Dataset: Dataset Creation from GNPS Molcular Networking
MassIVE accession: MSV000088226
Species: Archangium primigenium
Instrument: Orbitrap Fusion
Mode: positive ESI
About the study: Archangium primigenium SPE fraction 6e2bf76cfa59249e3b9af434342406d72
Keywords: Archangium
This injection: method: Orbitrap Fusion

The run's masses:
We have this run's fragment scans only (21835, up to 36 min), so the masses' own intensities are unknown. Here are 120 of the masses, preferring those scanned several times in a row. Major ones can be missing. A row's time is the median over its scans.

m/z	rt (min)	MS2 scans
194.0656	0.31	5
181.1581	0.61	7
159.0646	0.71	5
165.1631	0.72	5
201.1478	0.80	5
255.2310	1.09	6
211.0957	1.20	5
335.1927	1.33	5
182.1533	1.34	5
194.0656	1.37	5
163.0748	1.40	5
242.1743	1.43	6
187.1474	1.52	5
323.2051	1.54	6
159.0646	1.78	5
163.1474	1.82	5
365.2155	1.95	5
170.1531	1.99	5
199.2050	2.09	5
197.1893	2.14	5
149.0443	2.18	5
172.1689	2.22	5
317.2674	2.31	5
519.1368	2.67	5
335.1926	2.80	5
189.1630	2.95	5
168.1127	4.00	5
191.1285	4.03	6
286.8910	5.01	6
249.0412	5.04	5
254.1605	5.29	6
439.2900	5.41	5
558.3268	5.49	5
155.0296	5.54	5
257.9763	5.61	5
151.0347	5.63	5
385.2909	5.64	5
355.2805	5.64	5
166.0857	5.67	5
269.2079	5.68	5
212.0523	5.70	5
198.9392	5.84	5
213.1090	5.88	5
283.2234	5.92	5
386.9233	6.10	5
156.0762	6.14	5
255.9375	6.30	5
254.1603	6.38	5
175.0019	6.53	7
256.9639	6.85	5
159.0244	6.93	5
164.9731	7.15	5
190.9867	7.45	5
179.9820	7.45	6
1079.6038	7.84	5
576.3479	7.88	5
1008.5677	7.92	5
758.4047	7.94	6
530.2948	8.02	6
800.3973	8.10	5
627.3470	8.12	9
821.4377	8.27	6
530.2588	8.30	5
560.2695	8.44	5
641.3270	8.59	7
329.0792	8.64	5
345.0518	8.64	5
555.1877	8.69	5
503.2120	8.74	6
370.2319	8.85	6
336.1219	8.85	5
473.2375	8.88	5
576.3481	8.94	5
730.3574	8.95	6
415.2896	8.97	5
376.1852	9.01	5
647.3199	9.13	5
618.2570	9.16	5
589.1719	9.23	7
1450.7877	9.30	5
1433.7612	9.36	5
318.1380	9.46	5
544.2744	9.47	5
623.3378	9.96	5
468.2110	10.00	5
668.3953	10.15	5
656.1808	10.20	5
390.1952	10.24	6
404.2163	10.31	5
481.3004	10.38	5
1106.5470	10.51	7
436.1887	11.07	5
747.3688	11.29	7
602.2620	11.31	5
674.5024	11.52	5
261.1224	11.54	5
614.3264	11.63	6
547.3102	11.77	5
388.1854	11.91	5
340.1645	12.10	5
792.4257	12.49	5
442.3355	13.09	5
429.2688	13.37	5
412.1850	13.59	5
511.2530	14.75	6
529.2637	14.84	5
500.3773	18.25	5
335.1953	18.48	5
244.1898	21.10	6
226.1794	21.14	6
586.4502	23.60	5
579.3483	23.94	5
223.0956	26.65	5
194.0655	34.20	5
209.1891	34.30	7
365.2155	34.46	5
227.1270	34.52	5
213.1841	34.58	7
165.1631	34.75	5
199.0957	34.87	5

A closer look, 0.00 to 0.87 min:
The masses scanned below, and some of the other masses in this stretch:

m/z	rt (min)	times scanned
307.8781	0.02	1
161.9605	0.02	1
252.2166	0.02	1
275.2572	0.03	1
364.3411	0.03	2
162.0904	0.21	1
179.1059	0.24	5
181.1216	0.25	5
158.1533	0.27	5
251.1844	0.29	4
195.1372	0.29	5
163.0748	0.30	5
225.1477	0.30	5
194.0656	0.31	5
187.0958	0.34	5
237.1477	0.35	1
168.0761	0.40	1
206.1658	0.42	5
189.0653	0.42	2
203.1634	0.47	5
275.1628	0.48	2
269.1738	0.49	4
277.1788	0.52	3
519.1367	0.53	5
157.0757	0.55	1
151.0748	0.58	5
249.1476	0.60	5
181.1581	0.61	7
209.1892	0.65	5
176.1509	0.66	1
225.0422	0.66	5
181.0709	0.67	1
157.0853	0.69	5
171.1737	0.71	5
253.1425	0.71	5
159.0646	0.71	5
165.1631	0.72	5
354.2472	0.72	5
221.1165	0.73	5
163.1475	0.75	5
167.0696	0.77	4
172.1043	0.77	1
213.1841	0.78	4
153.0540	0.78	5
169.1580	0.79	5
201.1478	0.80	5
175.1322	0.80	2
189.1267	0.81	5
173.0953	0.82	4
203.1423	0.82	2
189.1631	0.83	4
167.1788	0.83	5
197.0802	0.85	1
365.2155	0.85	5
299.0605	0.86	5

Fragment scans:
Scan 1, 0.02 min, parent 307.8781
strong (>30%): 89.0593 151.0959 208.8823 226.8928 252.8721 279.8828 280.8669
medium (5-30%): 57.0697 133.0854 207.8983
Losses from the precursor: HCN to 280.8669, CO to 279.8828. Small ions: 89.0593 C4H9O2+, 57.0697 C4H9+. Often a marker: 89.0593 (polyethylene glycol unit); isomers are possible.

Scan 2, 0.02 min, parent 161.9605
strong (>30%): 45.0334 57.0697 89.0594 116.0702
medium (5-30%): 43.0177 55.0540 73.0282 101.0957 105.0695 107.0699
Unknown.

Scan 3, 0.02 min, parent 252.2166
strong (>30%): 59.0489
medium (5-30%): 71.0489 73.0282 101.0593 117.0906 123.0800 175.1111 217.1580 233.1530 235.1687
Ion C12H30NO4+, likely [M+NH4]+ of C12H26O4; structure open. Likely class: Organooxygen compounds.
Assigned peaks:
- 59.0489 C3H7O+
- 71.0489 C4H7O+
- 73.0282 C3H5O2+
- 101.0593 C5H9O2+
- 117.0906 C6H13O2+
- 123.0800 C8H11O+

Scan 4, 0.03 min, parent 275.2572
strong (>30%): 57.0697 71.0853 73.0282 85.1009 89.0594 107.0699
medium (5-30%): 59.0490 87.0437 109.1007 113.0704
Likely 2-(2-dodecoxyethoxy)ethanol, CCCCCCCCCCCCOCCOCCO or a close isomer (C16H34O3, [M+H]+). Likely class: Organooxygen compounds.
Assigned peaks:
- 57.0697 C4H9+
- 59.0490 C3H7O+
- 71.0853 C5H11+
- 73.0282 C3H5O2+
- 85.1009 C6H13+
- 87.0437 C4H7O2+
- 107.0699 C4H11O3+
- 109.1007 C8H13+

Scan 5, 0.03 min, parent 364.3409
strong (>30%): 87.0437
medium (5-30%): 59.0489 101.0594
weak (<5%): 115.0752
Tentatively 2-[2-(2-tetradecoxyethoxy)ethoxy]ethanol, CCCCCCCCCCCCCCOCCOCCOCCO or a related isomer (C20H42O4, [M+NH4]+). A better scan would help confirm this.
Assigned peaks:
- 59.0489 C3H7O+
- 87.0437 C4H7O2+
- 101.0594 C5H9O2+
Candidates for C20H42O4 [M+NH4]+, with the chance of each:
- 2-[2-(2-tetradecoxyethoxy)ethoxy]ethanol, CCCCCCCCCCCCCCOCCOCCOCCO, p=32%
- not listed, p=68%

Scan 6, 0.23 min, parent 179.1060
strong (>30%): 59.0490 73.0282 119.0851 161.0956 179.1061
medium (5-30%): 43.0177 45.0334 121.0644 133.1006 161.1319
Composition C11H15O2+; not identified further.
Assigned peaks:
- 43.0177 C2H3O+
- 45.0334 C2H5O+
- 59.0490 C3H7O+
- 73.0282 C3H5O2+
- 119.0851 C9H11+ loss of C2H4O2
- 121.0644 C8H9O+ loss of C3H6O
- 133.1006 C10H13+ loss of CH2O2
- 161.0956 C11H13O+ loss of H2O
- 179.1061 C11H15O2+ (precursor)

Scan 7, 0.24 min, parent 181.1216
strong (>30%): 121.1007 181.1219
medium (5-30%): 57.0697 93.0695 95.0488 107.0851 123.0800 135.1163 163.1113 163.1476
Ion C11H17O2+, likely [M+H]+ of C11H16O2; structure open.
Assigned peaks:
- 57.0697 C4H9+
- 93.0695 C7H9+ loss of C4H8O2
- 95.0488 C6H7O+ loss of C5H10O
- 107.0851 C8H11+ loss of C3H6O2
- 121.1007 C9H13+ loss of C2H4O2
- 123.0800 C8H11O+ loss of C3H6O
- 135.1163 C10H15+ loss of CH2O2
- 163.1113 C11H15O+ loss of H2O
- 181.1219 C11H17O2+ (precursor)
Candidates for C11H16O2 [M+H]+, with the chance of each:
- Dihydroactinidiolide, CC1(C)CCCC2(C)OC(=O)C=C12, p=16%
- CC1=C(C)C2(C)CC(=O)OC2(C)C1, p=4%
- 5-(but-3-en-1-yl)-3-propylfuran-2(5H)-one, C=CCCC1C=C(CCC)C(=O)O1, p=3%
- 3a,5,5-trimethyl-4,7a-dihydro-3H-1-benzofuran-2-one, CC1(C)C=CC2OC(=O)CC2(C)C1, p=3%
- not listed, p=74%

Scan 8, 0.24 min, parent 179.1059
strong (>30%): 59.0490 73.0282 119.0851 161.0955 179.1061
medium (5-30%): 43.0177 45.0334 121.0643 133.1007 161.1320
Composition C11H15O2+; not identified further.
Assigned peaks:
- 43.0177 C2H3O+
- 45.0334 C2H5O+
- 59.0490 C3H7O+
- 73.0282 C3H5O2+
- 119.0851 C9H11+ loss of C2H4O2
- 121.0643 C8H9O+ loss of C3H6O
- 133.1007 C10H13+ loss of CH2O2
- 161.0955 C11H13O+ loss of H2O
- 179.1061 C11H15O2+ (precursor)

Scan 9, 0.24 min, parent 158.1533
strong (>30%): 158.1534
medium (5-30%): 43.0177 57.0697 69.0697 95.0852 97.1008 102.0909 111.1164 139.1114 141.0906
Ion C9H20NO+, likely [M+H]+ of C9H19NO; structure open.
Assigned peaks:
- 43.0177 C2H3O+
- 57.0697 C4H9+
- 69.0697 C5H9+ loss of C4H11NO
- 95.0852 C7H11+
- 97.1008 C7H13+ loss of C2H7NO
- 102.0909 C5H12NO+ loss of C4H8
- 111.1164 C8H15+ loss of CH5NO
- 158.1534 C9H20NO+ (precursor)

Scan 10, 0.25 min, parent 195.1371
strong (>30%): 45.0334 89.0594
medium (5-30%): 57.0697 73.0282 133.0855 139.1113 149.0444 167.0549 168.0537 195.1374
Ion C12H19O2+, likely [M+H]+ of C12H18O2; structure open.
Assigned peaks:
- 45.0334 C2H5O+
- 57.0697 C4H9+
- 73.0282 C3H5O2+
- 139.1113 C9H15O+ loss of C3H4O
- 195.1374 C12H19O2+ (precursor)

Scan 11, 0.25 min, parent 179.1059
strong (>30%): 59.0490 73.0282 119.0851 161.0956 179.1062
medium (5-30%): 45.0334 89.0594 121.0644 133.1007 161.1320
Composition C11H15O2+; not identified further.
Assigned peaks:
- 45.0334 C2H5O+
- 59.0490 C3H7O+
- 73.0282 C3H5O2+
- 119.0851 C9H11+ loss of C2H4O2
- 121.0644 C8H9O+ loss of C3H6O
- 133.1007 C10H13+ loss of CH2O2
- 161.0956 C11H13O+ loss of H2O
- 179.1062 C11H15O2+ (precursor)

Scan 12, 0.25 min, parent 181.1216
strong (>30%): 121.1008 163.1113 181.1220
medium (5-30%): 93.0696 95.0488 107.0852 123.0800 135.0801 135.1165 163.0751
Composition C11H17O2+; not identified further.
Assigned peaks:
- 93.0696 C7H9+ loss of C4H8O2
- 95.0488 C6H7O+ loss of C5H10O
- 107.0852 C8H11+ loss of C3H6O2
- 121.1008 C9H13+ loss of C2H4O2
- 123.0800 C8H11O+ loss of C3H6O
- 135.0801 C9H11O+ loss of C2H6O
- 135.1165 C10H15+ loss of CH2O2
- 163.1113 C11H15O+ loss of H2O
- 181.1220 C11H17O2+ (precursor)

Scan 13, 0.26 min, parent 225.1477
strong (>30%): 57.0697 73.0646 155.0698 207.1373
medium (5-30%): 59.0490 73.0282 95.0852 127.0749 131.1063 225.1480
Composition C13H21O3+; not identified further.
Assigned peaks:
- 57.0697 C4H9+
- 59.0490 C3H7O+
- 73.0282 C3H5O2+
- 73.0646 C4H9O+
- 95.0852 C7H11+
- 127.0749 C7H11O2+ loss of C6H10O
- 131.1063 C7H15O2+ loss of C6H6O
- 155.0698 C8H11O3+ loss of C5H10
- 207.1373 C13H19O2+ loss of H2O
- 225.1480 C13H21O3+ (precursor)

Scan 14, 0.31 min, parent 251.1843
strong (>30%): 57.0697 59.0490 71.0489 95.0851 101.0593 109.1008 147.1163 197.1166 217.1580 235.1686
Ion C12H27O5+, likely [M+H]+ of C12H26O5; structure open. Likely class: Organooxygen compounds. A better scan would help confirm this.
Assigned peaks:
- 57.0697 C4H9+
- 59.0490 C3H7O+
- 71.0489 C4H7O+
- 95.0851 C7H11+
- 101.0593 C5H9O2+
- 109.1008 C8H13+
- 147.1163 C11H15+
Candidates for C12H26O5 [M+H]+, with the chance of each:
- Tetrapropylene glycol, CC(O)COC(C)COC(C)COC(C)CO, p=38%
- 3-[3-[3-(3-hydroxypropoxy)propoxy]propoxy]propan-1-ol, OCCCOCCCOCCCOCCCO, p=9%
- CC(O)COC(C)COCC(C)OCC(C)O, p=5%
- CC(O)COCC(C)OC(C)COCC(C)O, p=4%
- CCC(O)OC(C)COCC(C)OC(O)CC, p=3%
- not listed, p=41%

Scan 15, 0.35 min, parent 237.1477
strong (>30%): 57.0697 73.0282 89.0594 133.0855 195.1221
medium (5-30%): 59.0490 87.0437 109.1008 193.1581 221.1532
Ion C14H21O3+, likely [M+H]+ of C14H20O3; structure open.
Assigned peaks:
- 57.0697 C4H9+
- 59.0490 C3H7O+
- 73.0282 C3H5O2+
- 87.0437 C4H7O2+
- 109.1008 C8H13+
- 193.1581 C13H21O+ loss of CO2

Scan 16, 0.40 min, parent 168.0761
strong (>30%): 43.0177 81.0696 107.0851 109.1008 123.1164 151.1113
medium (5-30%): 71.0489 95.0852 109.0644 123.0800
Small ions: 123.0800 C8H11O+, 109.0644 C7H9O+, 107.0851 C8H11+, 95.0852 C7H11+, 71.0489 C4H7O+, 43.0177 C2H3O+.

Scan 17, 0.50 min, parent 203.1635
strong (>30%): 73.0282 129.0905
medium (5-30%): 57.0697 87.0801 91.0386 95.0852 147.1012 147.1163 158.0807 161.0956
Ion C11H23O3+, likely [M+H]+ of C11H22O3; structure open.
Assigned peaks:
- 57.0697 C4H9+
- 73.0282 C3H5O2+
- 87.0801 C5H11O+
- 91.0386 C3H7O3+
- 95.0852 C7H11+
- 129.0905 C7H13O2+ loss of C4H10O
- 147.1012 C7H15O3+ loss of C4H8

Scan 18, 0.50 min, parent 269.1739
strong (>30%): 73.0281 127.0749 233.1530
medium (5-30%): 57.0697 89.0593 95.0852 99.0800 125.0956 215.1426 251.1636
Composition C15H25O4+; not identified further.
Assigned peaks:
- 57.0697 C4H9+
- 73.0281 C3H5O2+
- 95.0852 C7H11+
- 99.0800 C6H11O+
- 125.0956 C8H13O+
- 127.0749 C7H11O2+
- 215.1426 C15H19O+ loss of 3 H2O
- 233.1530 C15H21O2+ loss of 2 H2O
- 251.1636 C15H23O3+ loss of H2O

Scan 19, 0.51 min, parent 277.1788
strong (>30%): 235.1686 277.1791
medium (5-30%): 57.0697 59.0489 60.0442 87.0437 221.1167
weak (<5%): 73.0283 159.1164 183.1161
Composition C17H25O3+; not identified further.
Assigned peaks:
- 57.0697 C4H9+
- 59.0489 C3H7O+
- 73.0283 C3H5O2+
- 87.0437 C4H7O2+
- 159.1164 C12H15+
- 183.1161 C14H15+
- 221.1167 C13H17O3+ loss of C4H8
- 235.1686 C15H23O2+ loss of C2H2O
- 277.1791 C17H25O3+ (precursor)

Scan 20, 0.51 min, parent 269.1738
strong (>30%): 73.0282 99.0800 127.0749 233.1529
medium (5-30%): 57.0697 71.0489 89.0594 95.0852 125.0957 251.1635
Composition C15H25O4+; not identified further.
Assigned peaks:
- 57.0697 C4H9+
- 71.0489 C4H7O+
- 73.0282 C3H5O2+
- 95.0852 C7H11+
- 99.0800 C6H11O+
- 125.0957 C8H13O+
- 127.0749 C7H11O2+
- 233.1529 C15H21O2+ loss of 2 H2O
- 251.1635 C15H23O3+ loss of H2O

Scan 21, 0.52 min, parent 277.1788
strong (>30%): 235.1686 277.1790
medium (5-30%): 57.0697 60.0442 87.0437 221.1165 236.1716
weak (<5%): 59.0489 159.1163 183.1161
Composition C17H25O3+; not identified further.
Assigned peaks:
- 57.0697 C4H9+
- 59.0489 C3H7O+
- 87.0437 C4H7O2+
- 159.1163 C12H15+
- 183.1161 C14H15+
- 221.1165 C13H17O3+ loss of C4H8
- 235.1686 C15H23O2+ loss of C2H2O
- 277.1790 C17H25O3+ (precursor)

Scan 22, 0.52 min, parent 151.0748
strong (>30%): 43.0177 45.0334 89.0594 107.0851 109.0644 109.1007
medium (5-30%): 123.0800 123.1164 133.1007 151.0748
Composition C9H11O2+; not identified further.
Assigned peaks:
- 43.0177 C2H3O+
- 45.0334 C2H5O+
- 107.0851 C8H11+ loss of CO2
- 109.0644 C7H9O+ loss of C2H2O
- 123.0800 C8H11O+ loss of CO
- 151.0748 C9H11O2+ (precursor)

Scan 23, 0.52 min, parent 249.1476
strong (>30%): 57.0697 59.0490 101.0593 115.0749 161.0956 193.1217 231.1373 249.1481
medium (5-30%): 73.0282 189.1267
Composition C15H21O3+; not identified further.
Assigned peaks:
- 57.0697 C4H9+
- 59.0490 C3H7O+
- 73.0282 C3H5O2+
- 101.0593 C5H9O2+
- 115.0749 C6H11O2+
- 161.0956 C11H13O+ loss of C4H8O2
- 189.1267 C13H17O+ loss of C2H4O2
- 193.1217 C12H17O2+ loss of C3H4O
- 231.1373 C15H19O2+ loss of H2O
- 249.1481 C15H21O3+ (precursor)

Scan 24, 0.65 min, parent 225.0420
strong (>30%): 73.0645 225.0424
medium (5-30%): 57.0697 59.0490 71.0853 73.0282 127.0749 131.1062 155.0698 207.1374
Small ions: 127.0749 C7H11O2+, 73.0645 C4H9O+, 73.0282 C3H5O2+, 71.0853 C5H11+, 59.0490 C3H7O+, 57.0697 C4H9+.

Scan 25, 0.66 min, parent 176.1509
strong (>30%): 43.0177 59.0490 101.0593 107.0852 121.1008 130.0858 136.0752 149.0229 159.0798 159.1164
No confident match or formula.

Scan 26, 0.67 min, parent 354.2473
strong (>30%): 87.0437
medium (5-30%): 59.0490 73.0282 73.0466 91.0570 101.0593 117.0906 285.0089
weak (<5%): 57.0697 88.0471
Ion formula probably C16H36NO7+.
Assigned peaks:
- 59.0490 C3H7O+
- 73.0282 C3H5O2+
- 87.0437 C4H7O2+
- 101.0593 C5H9O2+
- 117.0906 C6H13O2+

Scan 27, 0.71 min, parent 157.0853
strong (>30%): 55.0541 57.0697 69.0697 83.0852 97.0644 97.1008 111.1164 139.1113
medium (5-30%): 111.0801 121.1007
Ion C8H13O3+, likely [M+H]+ of C8H12O3; structure open.
Assigned peaks:
- 55.0541 C4H7+
- 57.0697 C4H9+
- 69.0697 C5H9+ loss of C3H4O3
- 83.0852 C6H11+ loss of C2H2O3
- 97.0644 C6H9O+ loss of C2H4O2
- 111.0801 C7H11O+ loss of CH2O2

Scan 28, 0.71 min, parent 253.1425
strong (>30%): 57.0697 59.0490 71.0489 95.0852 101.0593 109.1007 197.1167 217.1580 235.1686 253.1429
Ion C14H21O4+, likely [M+H]+ of C14H20O4; structure open.
Assigned peaks:
- 57.0697 C4H9+
- 59.0490 C3H7O+
- 71.0489 C4H7O+
- 95.0852 C7H11+
- 101.0593 C5H9O2+
- 109.1007 C8H13+
- 197.1167 C11H17O3+ loss of C3H4O
- 253.1429 C14H21O4+ (precursor)

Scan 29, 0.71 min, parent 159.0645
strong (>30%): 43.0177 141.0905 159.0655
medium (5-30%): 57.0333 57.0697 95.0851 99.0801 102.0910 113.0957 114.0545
Ion C7H11O4+, likely [M+H]+ of C7H10O4; structure open.
Assigned peaks:
- 43.0177 C2H3O+
- 57.0333 C3H5O+
- 57.0697 C4H9+
- 159.0655 C7H11O4+ (precursor)

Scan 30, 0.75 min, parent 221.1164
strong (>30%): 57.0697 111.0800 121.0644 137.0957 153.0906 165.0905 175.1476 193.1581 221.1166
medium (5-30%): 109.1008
Ion C13H17O3+, likely [M+H]+ of C13H16O3; structure open.
Assigned peaks:
- 57.0697 C4H9+
- 109.1008 C8H13+
- 111.0800 C7H11O+
- 121.0644 C8H9O+
- 137.0957 C9H13O+ loss of C4H4O2
- 153.0906 C9H13O2+ loss of C4H4O
- 165.0905 C10H13O2+ loss of C3H4O
- 221.1166 C13H17O3+ (precursor)

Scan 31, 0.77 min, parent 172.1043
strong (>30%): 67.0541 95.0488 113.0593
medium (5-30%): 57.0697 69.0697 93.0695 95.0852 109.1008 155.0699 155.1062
Ion C9H15O3+, likely [M+H]+ of C9H14O3; structure open. What was isolated is the M+1 isotope of that ion.

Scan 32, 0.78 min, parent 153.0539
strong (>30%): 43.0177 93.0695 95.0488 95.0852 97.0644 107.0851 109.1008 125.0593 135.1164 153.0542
Ion C8H9O3+, likely [M+H]+ of C8H8O3; structure open.
Assigned peaks:
- 43.0177 C2H3O+
- 95.0488 C6H7O+ loss of C2H2O2
- 97.0644 C6H9O+ loss of C2O2
- 125.0593 C7H9O2+ loss of CO
- 153.0542 C8H9O3+ (precursor)

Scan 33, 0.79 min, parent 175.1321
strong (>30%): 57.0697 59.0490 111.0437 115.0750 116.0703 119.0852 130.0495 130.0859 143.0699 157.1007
Ion C9H19O3+, likely [M+H]+ of C9H18O3; structure open.

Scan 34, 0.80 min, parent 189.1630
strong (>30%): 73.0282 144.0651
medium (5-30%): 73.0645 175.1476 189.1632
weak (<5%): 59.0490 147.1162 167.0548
Ion formula probably C14H21+. The call may need more than this one scan. Much of the strong signal is not assigned to this ion.

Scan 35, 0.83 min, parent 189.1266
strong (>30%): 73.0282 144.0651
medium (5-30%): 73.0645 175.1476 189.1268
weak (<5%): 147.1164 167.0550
Ion formula probably C13H17O+. The call may need more than this one scan. Much of the strong signal is not assigned to this ion.

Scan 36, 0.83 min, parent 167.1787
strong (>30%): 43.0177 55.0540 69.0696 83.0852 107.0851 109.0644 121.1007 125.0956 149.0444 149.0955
Composition C12H23+; not identified further.

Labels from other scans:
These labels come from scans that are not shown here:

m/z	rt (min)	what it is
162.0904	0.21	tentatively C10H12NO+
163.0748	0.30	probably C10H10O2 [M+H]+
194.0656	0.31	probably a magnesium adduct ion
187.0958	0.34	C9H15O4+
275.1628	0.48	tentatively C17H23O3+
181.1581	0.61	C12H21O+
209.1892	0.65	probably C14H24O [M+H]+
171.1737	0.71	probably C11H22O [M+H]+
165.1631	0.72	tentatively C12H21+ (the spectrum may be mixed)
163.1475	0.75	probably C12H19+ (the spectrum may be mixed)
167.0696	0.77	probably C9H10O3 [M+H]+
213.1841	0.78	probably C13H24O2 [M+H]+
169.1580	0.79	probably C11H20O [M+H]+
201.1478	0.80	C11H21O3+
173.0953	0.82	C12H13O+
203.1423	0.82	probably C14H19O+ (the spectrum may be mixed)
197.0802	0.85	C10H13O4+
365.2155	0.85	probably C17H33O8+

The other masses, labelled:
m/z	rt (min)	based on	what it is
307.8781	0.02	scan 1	unlabelled
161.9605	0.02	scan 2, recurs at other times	unlabelled (perhaps background, or a peak's tail)
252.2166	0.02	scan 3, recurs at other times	probably C12H26O4 [M+NH4]+ (perhaps background, or a peak's tail)
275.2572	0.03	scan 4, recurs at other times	likely 2-(2-dodecoxyethoxy)ethanol or an isomer, C16H34O3 [M+H]+, usually a lab contaminant (perhaps background, or a peak's tail)
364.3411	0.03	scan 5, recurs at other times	tentatively 2-[2-(2-tetradecoxyethoxy)ethoxy]ethanol or an isomer, C20H42O4 [M+NH4]+, usually a lab contaminant (perhaps background, or a peak's tail)
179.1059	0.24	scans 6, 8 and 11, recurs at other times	C11H15O2+ (perhaps background, or a peak's tail)
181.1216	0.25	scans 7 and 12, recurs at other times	probably C11H16O2 [M+H]+ (perhaps background, or a peak's tail)
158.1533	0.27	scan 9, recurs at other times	probably C9H19NO [M+H]+ (perhaps background, or a peak's tail)
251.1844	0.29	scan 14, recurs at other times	probably C12H26O5 [M+H]+ (perhaps background, or a peak's tail)
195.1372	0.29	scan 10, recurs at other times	probably C12H18O2 [M+H]+ (perhaps background, or a peak's tail)
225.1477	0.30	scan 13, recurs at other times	C13H21O3+ (perhaps background, or a peak's tail)
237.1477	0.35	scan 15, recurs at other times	probably C14H20O3 [M+H]+ (perhaps background, or a peak's tail)
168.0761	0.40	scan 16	unlabelled
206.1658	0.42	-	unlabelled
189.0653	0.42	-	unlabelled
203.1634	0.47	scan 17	probably C11H22O3 [M+H]+
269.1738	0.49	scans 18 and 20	C15H25O4+
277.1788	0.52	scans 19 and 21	C17H25O3+
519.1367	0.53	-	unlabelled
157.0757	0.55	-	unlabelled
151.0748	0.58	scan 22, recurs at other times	C9H11O2+ (perhaps background, or a peak's tail)
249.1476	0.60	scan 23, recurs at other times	C15H21O3+ (perhaps background, or a peak's tail)
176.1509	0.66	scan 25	unlabelled
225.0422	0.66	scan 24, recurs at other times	unlabelled (perhaps background, or a peak's tail)
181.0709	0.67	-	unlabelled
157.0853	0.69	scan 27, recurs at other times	probably C8H12O3 [M+H]+ (perhaps background, or a peak's tail)
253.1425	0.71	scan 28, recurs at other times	probably C14H20O4 [M+H]+ (perhaps background, or a peak's tail)
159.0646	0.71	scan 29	probably C7H10O4 [M+H]+
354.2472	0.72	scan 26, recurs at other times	tentatively C16H36NO7+ (perhaps background, or a peak's tail)
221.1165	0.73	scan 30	probably C13H16O3 [M+H]+
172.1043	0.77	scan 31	perhaps an isotope peak of C9H15O3+
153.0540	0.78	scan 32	probably C8H8O3 [M+H]+
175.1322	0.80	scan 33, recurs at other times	probably C9H18O3 [M+H]+ (perhaps background, or a peak's tail)
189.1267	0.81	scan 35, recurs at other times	tentatively C13H17O+ (the spectrum may be mixed) (perhaps background, or a peak's tail)
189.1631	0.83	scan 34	tentatively C14H21+ (the spectrum may be mixed)
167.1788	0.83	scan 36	probably C12H23+
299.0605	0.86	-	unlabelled